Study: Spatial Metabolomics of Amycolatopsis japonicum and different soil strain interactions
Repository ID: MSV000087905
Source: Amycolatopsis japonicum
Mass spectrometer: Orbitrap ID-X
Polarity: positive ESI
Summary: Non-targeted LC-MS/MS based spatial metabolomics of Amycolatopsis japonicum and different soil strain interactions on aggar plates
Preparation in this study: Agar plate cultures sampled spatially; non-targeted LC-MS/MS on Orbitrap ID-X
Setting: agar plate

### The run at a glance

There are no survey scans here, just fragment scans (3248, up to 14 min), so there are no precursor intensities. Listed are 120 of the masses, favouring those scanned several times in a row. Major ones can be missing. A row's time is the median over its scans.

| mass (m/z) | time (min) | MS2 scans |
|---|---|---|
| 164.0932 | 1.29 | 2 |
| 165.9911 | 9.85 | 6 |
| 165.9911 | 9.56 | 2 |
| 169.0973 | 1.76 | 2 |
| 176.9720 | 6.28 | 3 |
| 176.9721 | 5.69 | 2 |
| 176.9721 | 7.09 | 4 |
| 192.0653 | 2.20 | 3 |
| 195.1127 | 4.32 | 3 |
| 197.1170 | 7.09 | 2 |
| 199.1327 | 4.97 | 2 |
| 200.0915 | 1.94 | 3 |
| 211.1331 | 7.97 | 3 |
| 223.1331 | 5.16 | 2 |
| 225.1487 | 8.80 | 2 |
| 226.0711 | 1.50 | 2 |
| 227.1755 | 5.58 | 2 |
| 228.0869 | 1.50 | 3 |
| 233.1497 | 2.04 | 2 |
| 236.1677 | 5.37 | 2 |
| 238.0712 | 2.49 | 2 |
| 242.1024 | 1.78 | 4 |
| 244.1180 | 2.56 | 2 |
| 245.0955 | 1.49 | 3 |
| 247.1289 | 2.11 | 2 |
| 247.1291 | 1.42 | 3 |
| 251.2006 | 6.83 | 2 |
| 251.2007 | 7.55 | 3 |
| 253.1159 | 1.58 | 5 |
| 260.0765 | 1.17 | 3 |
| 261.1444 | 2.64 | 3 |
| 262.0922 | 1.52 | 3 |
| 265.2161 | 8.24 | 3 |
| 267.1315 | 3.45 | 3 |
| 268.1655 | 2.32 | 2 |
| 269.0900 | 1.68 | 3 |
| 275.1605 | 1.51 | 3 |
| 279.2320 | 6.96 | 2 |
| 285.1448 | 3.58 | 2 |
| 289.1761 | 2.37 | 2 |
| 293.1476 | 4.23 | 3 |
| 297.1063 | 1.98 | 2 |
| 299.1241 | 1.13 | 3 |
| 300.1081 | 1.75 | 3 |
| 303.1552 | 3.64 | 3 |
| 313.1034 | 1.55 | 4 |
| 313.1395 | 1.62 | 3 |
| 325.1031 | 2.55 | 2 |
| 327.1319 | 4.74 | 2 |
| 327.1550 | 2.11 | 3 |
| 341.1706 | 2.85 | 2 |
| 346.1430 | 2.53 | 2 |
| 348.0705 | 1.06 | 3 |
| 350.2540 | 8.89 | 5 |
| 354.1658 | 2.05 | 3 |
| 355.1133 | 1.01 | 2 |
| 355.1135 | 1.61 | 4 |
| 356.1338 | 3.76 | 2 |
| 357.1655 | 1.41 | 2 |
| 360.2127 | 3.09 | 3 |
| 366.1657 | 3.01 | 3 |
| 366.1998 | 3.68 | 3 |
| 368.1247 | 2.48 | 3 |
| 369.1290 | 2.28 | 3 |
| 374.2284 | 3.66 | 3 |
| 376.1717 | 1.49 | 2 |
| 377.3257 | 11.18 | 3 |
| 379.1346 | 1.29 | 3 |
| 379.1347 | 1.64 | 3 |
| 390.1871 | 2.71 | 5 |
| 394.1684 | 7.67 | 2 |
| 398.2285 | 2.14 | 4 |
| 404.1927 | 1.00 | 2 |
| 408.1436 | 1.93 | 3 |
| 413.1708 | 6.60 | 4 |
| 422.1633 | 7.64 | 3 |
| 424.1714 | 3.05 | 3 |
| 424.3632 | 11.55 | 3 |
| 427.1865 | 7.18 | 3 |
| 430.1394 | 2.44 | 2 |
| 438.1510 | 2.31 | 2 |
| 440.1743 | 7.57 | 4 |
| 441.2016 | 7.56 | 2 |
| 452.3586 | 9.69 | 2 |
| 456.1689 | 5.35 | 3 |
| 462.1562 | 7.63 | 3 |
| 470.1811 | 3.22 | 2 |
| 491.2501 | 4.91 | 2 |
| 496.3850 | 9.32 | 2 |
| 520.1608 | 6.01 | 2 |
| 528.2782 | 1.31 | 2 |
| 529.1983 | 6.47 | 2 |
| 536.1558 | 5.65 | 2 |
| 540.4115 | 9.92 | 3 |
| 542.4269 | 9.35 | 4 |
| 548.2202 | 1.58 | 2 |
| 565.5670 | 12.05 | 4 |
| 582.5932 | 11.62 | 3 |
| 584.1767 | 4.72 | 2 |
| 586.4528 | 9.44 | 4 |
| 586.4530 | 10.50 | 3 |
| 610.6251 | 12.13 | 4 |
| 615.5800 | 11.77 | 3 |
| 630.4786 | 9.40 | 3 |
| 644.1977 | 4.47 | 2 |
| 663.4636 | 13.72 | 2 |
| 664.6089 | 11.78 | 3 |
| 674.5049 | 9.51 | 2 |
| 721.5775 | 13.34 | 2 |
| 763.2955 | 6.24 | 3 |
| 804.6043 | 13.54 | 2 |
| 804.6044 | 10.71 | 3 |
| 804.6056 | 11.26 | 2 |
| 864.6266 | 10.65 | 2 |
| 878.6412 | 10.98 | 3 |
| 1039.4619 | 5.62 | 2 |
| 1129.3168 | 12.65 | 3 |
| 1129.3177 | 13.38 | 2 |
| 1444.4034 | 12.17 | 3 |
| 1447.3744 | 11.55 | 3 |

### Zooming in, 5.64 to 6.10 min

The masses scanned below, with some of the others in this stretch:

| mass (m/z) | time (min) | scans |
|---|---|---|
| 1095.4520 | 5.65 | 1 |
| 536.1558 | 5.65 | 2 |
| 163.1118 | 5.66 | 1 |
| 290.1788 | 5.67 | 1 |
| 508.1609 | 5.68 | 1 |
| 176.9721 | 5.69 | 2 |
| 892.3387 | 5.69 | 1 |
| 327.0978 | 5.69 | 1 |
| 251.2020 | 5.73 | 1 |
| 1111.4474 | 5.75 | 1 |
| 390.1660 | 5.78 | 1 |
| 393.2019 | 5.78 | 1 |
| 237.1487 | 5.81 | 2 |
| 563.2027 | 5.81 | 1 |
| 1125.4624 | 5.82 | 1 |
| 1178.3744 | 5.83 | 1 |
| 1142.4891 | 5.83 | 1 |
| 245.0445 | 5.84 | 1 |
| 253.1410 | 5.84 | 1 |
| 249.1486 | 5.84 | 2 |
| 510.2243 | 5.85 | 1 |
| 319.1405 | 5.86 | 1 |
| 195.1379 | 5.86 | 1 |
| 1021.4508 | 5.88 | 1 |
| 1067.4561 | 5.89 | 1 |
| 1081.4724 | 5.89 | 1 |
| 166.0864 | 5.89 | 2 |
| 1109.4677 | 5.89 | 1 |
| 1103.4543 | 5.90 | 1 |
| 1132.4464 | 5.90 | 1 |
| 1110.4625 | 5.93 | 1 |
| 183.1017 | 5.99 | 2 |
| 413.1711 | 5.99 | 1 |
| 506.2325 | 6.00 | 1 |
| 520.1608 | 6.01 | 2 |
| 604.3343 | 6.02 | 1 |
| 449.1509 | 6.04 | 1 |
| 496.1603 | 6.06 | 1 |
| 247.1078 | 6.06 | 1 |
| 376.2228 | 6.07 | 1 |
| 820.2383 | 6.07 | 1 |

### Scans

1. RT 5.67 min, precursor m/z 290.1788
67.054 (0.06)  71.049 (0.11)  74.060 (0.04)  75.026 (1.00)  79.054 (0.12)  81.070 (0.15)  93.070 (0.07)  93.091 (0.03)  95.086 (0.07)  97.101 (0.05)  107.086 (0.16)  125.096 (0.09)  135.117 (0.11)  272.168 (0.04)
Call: Best formula C14H27NO3S as [M+H]+; not identified further.
Peak formulas, by exact mass:
67.054 C5H7+
71.049 C4H7O+
75.026 C3H7S+
79.054 C6H7+
81.070 C6H9+
93.070 C7H9+
95.086 C7H11+ (C7H17NO3S lost)
97.101 C7H13+ (C7H15NO3S lost)
107.086 C8H11+
125.096 C8H13O+ (C6H15NO2S lost)
135.117 C10H15+
272.168 C14H26NO2S+ (H2O lost)

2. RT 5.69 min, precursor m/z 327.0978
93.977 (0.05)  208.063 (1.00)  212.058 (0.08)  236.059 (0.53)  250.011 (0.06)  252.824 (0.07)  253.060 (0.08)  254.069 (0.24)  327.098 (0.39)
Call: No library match. Ranked ion formulas (unconfirmed): C17H15N2O5+ 0.80. Top candidate: [M+H]+ of C17H14N2O5.

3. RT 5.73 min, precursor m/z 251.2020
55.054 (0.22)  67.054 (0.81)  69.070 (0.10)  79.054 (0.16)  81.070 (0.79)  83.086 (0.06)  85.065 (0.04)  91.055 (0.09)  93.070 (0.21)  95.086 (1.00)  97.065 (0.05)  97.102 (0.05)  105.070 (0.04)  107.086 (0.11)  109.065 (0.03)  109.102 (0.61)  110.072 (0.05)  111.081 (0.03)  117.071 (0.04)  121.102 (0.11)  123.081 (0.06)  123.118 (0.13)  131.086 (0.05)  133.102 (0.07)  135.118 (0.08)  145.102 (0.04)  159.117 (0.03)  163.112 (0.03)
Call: Ion formula C16H27O2+; adduct and structure open. (p = 1.00). Likely class: Fatty Acyls.
Peak formulas, by exact mass:
55.054 C4H7+ (C12H20O2 lost)
67.054 C5H7+ (C11H20O2 lost)
69.070 C5H9+ (C11H18O2 lost)
79.054 C6H7+ (C10H20O2 lost)
81.070 C6H9+ (C10H18O2 lost)
83.086 C6H11+ (C10H16O2 lost)
91.055 C7H7+ (C9H20O2 lost)
93.070 C7H9+ (C9H18O2 lost)
95.086 C7H11+ (C9H16O2 lost)
97.065 C6H9O+ (C10H18O lost)
97.102 C7H13+ (C9H14O2 lost)
105.070 C8H9+ (C8H18O2 lost)
107.086 C8H11+ (C8H16O2 lost)
109.102 C8H13+ (C8H14O2 lost)
121.102 C9H13+ (C7H14O2 lost)
123.081 C8H11O+ (C8H16O lost)
123.118 C9H15+ (C7H12O2 lost)
133.102 C10H13+ (C6H14O2 lost)
135.118 C10H15+ (C6H12O2 lost)

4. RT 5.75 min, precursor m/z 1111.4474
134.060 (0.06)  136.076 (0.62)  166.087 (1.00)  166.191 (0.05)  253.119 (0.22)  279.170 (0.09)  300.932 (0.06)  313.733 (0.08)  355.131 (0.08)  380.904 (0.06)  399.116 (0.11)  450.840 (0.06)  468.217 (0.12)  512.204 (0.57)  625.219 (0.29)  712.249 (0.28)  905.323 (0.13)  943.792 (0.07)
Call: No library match. No confident formula. Low-mass fragments fit 166.087 C9H12NO2+, 136.076 C8H10NO+.

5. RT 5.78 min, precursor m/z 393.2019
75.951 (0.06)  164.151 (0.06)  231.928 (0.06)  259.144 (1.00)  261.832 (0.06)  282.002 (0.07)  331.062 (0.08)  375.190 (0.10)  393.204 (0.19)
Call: Ion C20H29N2O6+, likely [M+H]+ of C20H28N2O6; structure open. (p = 0.75).
Peak formulas, by exact mass:
259.144 C15H19N2O2+ (C5H10O4 lost)
375.190 C20H27N2O5+ (H2O lost)
393.204 precursor
Ranked candidates for C20H28N2O6 [M+H]+:
Hunanamycin A, Cc1cc2c3c(c1C)C(C)(C)CCn3c(=O)c(=O)n2CC(O)C(O)C(O)CO 46%
Cc1cc2nc(OCC(O)C(O)C(O)CO)c(=O)n3c2c(c1C)C(C)(C)CC3 17%
other 37%

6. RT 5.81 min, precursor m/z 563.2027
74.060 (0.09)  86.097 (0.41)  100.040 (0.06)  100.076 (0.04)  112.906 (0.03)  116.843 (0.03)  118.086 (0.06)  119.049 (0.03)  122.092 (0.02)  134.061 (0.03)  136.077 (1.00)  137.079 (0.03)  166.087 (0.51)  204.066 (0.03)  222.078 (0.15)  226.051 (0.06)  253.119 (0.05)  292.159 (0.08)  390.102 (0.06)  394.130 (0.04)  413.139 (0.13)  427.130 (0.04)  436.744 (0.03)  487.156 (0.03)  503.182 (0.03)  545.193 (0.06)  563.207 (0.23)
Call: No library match. No confident formula. Low-mass fragments fit 118.086 C5H12NO2+, 100.040 C4H6NO2+, 86.097 C5H12N+, 74.060 C3H8NO+.

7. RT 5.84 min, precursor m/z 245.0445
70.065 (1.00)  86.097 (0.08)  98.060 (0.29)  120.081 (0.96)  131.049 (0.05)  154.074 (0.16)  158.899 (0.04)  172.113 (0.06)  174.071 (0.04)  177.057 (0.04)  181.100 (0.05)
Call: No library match. No confident formula. Low-mass fragments fit 98.060 C5H8NO+, 70.065 C4H8N+.

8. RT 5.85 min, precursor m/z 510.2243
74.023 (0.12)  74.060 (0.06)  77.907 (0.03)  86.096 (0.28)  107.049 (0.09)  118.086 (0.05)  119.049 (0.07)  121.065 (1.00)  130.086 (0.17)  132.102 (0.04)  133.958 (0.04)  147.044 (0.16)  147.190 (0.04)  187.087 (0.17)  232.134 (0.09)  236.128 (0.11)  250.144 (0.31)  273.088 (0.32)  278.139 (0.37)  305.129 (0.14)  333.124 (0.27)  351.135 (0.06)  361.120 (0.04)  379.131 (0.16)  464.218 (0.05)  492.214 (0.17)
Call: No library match. No confident formula. Neutral losses: H2O to 492.214. Low-mass fragments fit 130.086 C6H12NO2+, 121.065 C8H9O+, 107.049 C7H7O+, 86.096 C5H12N+, 74.060 C3H8NO+, 74.023 C2H4NO2+.

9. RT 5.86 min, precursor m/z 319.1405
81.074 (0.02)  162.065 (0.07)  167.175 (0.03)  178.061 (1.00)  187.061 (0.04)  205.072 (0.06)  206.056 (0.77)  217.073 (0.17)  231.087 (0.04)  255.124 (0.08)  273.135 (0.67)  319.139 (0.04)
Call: Ion C15H19N4O4+, likely [M+H]+ of C15H18N4O4; structure open. (p = 0.94). Likely class: Carboxylic acids and derivatives.
Peak formulas, by exact mass:
162.065 C8H8N3O+ (C7H11NO3 lost)
178.061 C8H8N3O2+ (C7H11NO2 lost)
187.061 C9H7N4O+ (C6H12O3 lost)
205.072 C9H9N4O2+ (C6H10O2 lost)
206.056 C9H8N3O3+ (C6H11NO lost)
217.073 C10H9N4O2+ (C5H10O2 lost)
231.087 C11H11N4O2+ (C4H8O2 lost)
255.124 C14H15N4O+ (CH2O2 + H2O lost)
273.135 C14H17N4O2+ (CH2O2 lost)
319.139 precursor
Ranked candidates for C15H18N4O4 [M+H]+:
CCC(C)C(NC(=O)c1ccc2nc(C)[nH]c(=O)c2n1)C(=O)O (in silico) 15%
other 85%

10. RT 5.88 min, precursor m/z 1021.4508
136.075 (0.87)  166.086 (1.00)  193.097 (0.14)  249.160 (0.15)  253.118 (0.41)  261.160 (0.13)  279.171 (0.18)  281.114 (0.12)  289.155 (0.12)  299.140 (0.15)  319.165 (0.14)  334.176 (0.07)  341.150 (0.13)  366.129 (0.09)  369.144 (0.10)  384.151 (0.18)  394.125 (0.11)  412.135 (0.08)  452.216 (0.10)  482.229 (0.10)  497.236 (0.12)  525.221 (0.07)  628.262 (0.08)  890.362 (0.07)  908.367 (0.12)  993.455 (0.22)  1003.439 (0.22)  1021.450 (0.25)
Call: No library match. No confident formula. Neutral losses: H2O to 1003.439, CO to 993.455. Low-mass fragments fit 136.075 C8H10NO+.

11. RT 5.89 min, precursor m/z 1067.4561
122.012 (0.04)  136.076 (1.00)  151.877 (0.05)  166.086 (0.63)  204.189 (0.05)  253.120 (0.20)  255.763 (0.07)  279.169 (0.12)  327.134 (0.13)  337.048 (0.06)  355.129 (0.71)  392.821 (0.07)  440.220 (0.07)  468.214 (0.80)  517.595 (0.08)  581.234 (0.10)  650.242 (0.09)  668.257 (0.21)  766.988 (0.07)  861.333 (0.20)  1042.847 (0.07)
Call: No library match. No confident formula. Low-mass fragments fit 166.086 C9H12NO2+, 136.076 C8H10NO+.

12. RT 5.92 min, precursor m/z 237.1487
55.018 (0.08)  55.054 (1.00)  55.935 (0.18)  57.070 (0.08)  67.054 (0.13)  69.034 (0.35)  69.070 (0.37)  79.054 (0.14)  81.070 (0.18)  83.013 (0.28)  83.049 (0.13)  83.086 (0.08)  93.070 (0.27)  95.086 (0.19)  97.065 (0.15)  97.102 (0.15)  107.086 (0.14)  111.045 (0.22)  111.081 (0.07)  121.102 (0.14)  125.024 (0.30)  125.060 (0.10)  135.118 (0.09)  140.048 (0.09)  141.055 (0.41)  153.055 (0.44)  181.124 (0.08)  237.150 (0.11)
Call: Ion formula C14H21O3+; adduct and structure open. (p = 1.00).
Peak formulas, by exact mass:
55.018 C3H3O+ (C11H18O2 lost)
55.054 C4H7+ (C10H14O3 lost)
57.070 C4H9+ (C10H12O3 lost)
67.054 C5H7+ (C9H14O3 lost)
69.034 C4H5O+ (C10H16O2 lost)
69.070 C5H9+ (C9H12O3 lost)
79.054 C6H7+ (C8H14O3 lost)
81.070 C6H9+ (C8H12O3 lost)
83.013 C4H3O2+ (C10H18O lost)
83.049 C5H7O+ (C9H14O2 lost)
83.086 C6H11+ (C8H10O3 lost)
93.070 C7H9+ (C7H12O3 lost)
95.086 C7H11+ (C7H10O3 lost)
97.065 C6H9O+ (C8H12O2 lost)
97.102 C7H13+ (C7H8O3 lost)
107.086 C8H11+ (C6H10O3 lost)
111.045 C6H7O2+ (C8H14O lost)
111.081 C7H11O+ (C7H10O2 lost)
121.102 C9H13+ (C5H8O3 lost)
125.024 C6H5O3+ (C8H16 lost)
125.060 C7H9O2+ (C7H12O lost)
141.055 C7H9O3+ (C7H12 lost)
237.150 precursor

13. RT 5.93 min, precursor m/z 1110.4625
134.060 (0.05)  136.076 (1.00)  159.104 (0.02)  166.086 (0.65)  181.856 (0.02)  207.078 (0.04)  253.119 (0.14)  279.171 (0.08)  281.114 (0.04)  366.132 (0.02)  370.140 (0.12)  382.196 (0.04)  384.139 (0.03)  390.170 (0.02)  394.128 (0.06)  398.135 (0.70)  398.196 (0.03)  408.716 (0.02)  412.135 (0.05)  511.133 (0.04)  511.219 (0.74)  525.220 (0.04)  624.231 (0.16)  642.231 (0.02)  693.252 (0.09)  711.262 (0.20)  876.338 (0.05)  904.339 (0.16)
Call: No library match. No confident formula. Low-mass fragments fit 166.086 C9H12NO2+, 136.076 C8H10NO+.

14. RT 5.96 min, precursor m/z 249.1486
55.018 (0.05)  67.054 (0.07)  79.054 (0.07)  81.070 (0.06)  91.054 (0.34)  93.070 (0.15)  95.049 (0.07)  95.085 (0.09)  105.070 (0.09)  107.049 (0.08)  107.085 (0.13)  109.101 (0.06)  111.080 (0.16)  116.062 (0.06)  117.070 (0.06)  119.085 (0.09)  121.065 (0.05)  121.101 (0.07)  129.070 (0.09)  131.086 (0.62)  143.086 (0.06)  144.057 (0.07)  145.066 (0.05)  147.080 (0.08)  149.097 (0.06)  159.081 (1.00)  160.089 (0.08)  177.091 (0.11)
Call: Ion C15H21O3+, likely [M+H]+ of C15H20O3; structure open. (p = 0.83).
Peak formulas, by exact mass:
55.018 C3H3O+ (C12H18O2 lost)
67.054 C5H7+ (C10H14O3 lost)
79.054 C6H7+ (C9H14O3 lost)
81.070 C6H9+ (C9H12O3 lost)
91.054 C7H7+ (C8H14O3 lost)
93.070 C7H9+ (C8H12O3 lost)
95.049 C6H7O+ (C9H14O2 lost)
95.085 C7H11+ (C8H10O3 lost)
105.070 C8H9+ (C7H12O3 lost)
107.049 C7H7O+ (C8H14O2 lost)
107.085 C8H11+ (C7H10O3 lost)
109.101 C8H13+ (C7H8O3 lost)
111.080 C7H11O+ (C8H10O2 lost)
117.070 C9H9+ (C6H12O3 lost)
119.085 C9H11+ (C6H10O3 lost)
121.065 C8H9O+ (C7H12O2 lost)
121.101 C9H13+ (C6H8O3 lost)
129.070 C10H9+ (C5H12O3 lost)
131.086 C10H11+ (C5H10O3 lost)
143.086 C11H11+ (C4H10O3 lost)
145.066 C10H9O+ (C5H12O2 lost)
147.080 C10H11O+ (C5H10O2 lost)
149.097 C10H13O+ (C5H8O2 lost)
159.081 C11H11O+ (C4H10O2 lost)
177.091 C11H13O2+ (C4H8O lost)

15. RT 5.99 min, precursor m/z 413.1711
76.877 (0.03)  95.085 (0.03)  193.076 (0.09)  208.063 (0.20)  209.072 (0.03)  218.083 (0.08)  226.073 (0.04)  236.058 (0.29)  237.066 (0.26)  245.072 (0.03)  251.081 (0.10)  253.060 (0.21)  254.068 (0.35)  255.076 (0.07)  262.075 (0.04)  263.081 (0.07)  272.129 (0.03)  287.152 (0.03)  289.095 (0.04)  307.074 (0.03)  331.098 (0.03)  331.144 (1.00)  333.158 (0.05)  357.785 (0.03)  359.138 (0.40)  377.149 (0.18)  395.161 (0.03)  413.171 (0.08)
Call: Ion C22H25N2O6+, likely [M+H]+ of C22H24N2O6; structure open. (p = 1.00). Likely class: Diazanaphthalenes.
Peak formulas, by exact mass:
193.076 C13H9N2+
208.063 C13H8N2O+•
236.058 C14H8N2O2+•
237.066 C14H9N2O2+ (C8H16O4 lost)
251.081 C15H11N2O2+ (C7H14O4 lost)
253.060 C14H9N2O3+ (C8H16O3 lost)
254.068 C14H10N2O3+•
255.076 C14H11N2O3+ (C8H14O3 lost)
263.081 C16H11N2O2+ (C6H14O4 lost)
331.144 C21H19N2O2+
333.158 C21H21N2O2+ (CH4O4 lost)
359.138 C22H19N2O3+ (3 H2O lost)
377.149 C22H21N2O4+ (2 H2O lost)
413.171 precursor

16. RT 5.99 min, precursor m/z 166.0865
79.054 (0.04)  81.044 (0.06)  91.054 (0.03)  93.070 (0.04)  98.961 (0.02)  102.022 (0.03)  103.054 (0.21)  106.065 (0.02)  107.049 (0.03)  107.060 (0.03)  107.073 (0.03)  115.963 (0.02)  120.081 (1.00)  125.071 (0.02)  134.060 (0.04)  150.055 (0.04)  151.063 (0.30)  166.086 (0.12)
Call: Level 3: C9H11NO2 | [M+H]+ | Phenylalanine or isomer | NC(Cc1ccccc1)C(=O)O.
Peak formulas, by exact mass:
79.054 C6H7+ (C3H5NO2 lost)
91.054 C7H7+ (C2H5NO2 lost)
93.070 C7H9+ (C2H3NO2 lost)
103.054 C8H7+ (CH5NO2 lost)
107.049 C7H7O+ (C2H5NO lost)
120.081 C8H10N+ (CH2O2 lost)
166.086 precursor

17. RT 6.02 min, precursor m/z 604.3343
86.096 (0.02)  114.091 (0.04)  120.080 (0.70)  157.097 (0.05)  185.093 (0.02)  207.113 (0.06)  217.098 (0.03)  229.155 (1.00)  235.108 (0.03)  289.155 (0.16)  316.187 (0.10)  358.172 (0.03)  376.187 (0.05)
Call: Ion C30H46N5O8+, likely [M+H]+ of C30H45N5O8; structure open. (p = 0.99).
Peak formulas, by exact mass:
114.091 C6H12NO+
120.080 C8H10N+
157.097 C7H13N2O2+
207.113 C11H15N2O2+
229.155 C11H21N2O3+
289.155 C16H21N2O3+
316.187 C14H26N3O5+

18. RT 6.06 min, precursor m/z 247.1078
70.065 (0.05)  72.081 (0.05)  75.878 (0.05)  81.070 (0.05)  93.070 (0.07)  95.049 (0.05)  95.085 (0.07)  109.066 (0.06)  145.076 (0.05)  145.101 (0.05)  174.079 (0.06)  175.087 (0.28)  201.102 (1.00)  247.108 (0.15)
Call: Ion C13H15N2O3+, likely [M+H]+ of C13H14N2O3; structure open. (p = 0.93).
Peak formulas, by exact mass:
70.065 C4H8N+ (C9H7NO3 lost)
72.081 C4H10N+ (C9H5NO3 lost)
81.070 C6H9+ (C7H6N2O3 lost)
93.070 C7H9+ (C6H6N2O3 lost)
95.049 C6H7O+ (C7H8N2O2 lost)
95.085 C7H11+ (C6H4N2O3 lost)
109.066 C7H9O+ (C6H6N2O2 lost)
145.076 C9H9N2+ (C4H6O3 lost)
145.101 C11H13+ (C2H2N2O3 lost)
175.087 C10H11N2O+ (C3H4O2 lost)
201.102 C12H13N2O+ (CH2O2 lost)
247.108 precursor
Ranked candidates for C13H14N2O3 [M+H]+:
Cc1nc2cccc(OC(C)C(=O)O)c2nc1C (in silico) 6%
2-[(6-methoxyquinolin-8-yl)amino]propanoic acid, COc1cc(NC(C)C(=O)O)c2ncccc2c1 4%
other 90%

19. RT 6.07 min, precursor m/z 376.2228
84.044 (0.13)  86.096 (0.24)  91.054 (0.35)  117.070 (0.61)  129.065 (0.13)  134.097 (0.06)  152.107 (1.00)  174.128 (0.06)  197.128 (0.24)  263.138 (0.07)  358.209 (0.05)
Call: Formula C20H29N3O4 ([M+H]+), rings plus double bonds: 8. No structure assigned.
Peak formulas, by exact mass:
84.044 C4H6NO+
86.096 C5H12N+
91.054 C7H7+
117.070 C9H9+
129.065 C5H9N2O2+
152.107 C9H14NO+
174.128 C12H16N+
197.128 C10H17N2O2+ (C10H13NO2 lost)
263.138 C14H19N2O3+ (C6H11NO lost)

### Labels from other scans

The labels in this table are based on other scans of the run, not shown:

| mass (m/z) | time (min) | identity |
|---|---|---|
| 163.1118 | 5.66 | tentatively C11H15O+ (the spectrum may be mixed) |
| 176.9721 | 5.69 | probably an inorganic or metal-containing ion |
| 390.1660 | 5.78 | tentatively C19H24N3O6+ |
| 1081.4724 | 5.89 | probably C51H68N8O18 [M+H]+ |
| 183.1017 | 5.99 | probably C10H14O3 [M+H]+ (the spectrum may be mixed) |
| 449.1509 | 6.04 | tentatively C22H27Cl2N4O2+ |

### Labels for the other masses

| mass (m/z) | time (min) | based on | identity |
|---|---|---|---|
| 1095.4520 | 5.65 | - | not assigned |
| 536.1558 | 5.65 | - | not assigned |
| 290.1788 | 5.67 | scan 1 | probably C14H27NO3S [M+H]+ |
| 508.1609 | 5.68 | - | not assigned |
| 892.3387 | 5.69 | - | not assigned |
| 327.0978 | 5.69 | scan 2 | not assigned |
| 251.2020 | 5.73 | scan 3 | C16H27O2+ |
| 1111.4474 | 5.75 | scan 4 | not assigned |
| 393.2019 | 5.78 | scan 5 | probably C20H28N2O6 [M+H]+ |
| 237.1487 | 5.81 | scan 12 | C14H21O3+ |
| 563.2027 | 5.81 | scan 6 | not assigned |
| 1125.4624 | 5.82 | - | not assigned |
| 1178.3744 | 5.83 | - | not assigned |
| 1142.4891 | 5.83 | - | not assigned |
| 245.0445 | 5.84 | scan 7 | not assigned |
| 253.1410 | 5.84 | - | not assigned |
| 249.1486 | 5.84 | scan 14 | probably C15H20O3 [M+H]+ |
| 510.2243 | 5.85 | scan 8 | not assigned |
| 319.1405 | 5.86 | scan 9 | probably C15H18N4O4 [M+H]+ |
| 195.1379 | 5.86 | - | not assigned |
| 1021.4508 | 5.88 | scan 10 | not assigned |
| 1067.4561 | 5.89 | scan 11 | not assigned |
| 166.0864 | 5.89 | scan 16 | tentatively Phenylalanine or an isomer, C9H11NO2 [M+H]+ |
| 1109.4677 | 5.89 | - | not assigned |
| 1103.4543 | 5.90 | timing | probably [M+Na]+ of the molecule that gives 1081.4724 (C51H68N8O18) |
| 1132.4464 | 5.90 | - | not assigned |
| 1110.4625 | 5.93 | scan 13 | not assigned |
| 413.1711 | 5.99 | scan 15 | probably C22H24N2O6 [M+H]+ |
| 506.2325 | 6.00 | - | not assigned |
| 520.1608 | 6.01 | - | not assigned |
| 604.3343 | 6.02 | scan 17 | probably C30H45N5O8 [M+H]+ |
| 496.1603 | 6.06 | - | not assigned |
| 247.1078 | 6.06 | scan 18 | probably C13H14N2O3 [M+H]+ |
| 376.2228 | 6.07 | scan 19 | probably C20H29N3O4 [M+H]+ |
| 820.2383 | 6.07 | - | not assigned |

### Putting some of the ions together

- At 5.89 min, 2 masses probably come from one molecule, C51H68N8O18: 1081.4724 [M+H]+ and 1103.4543 [M+Na]+.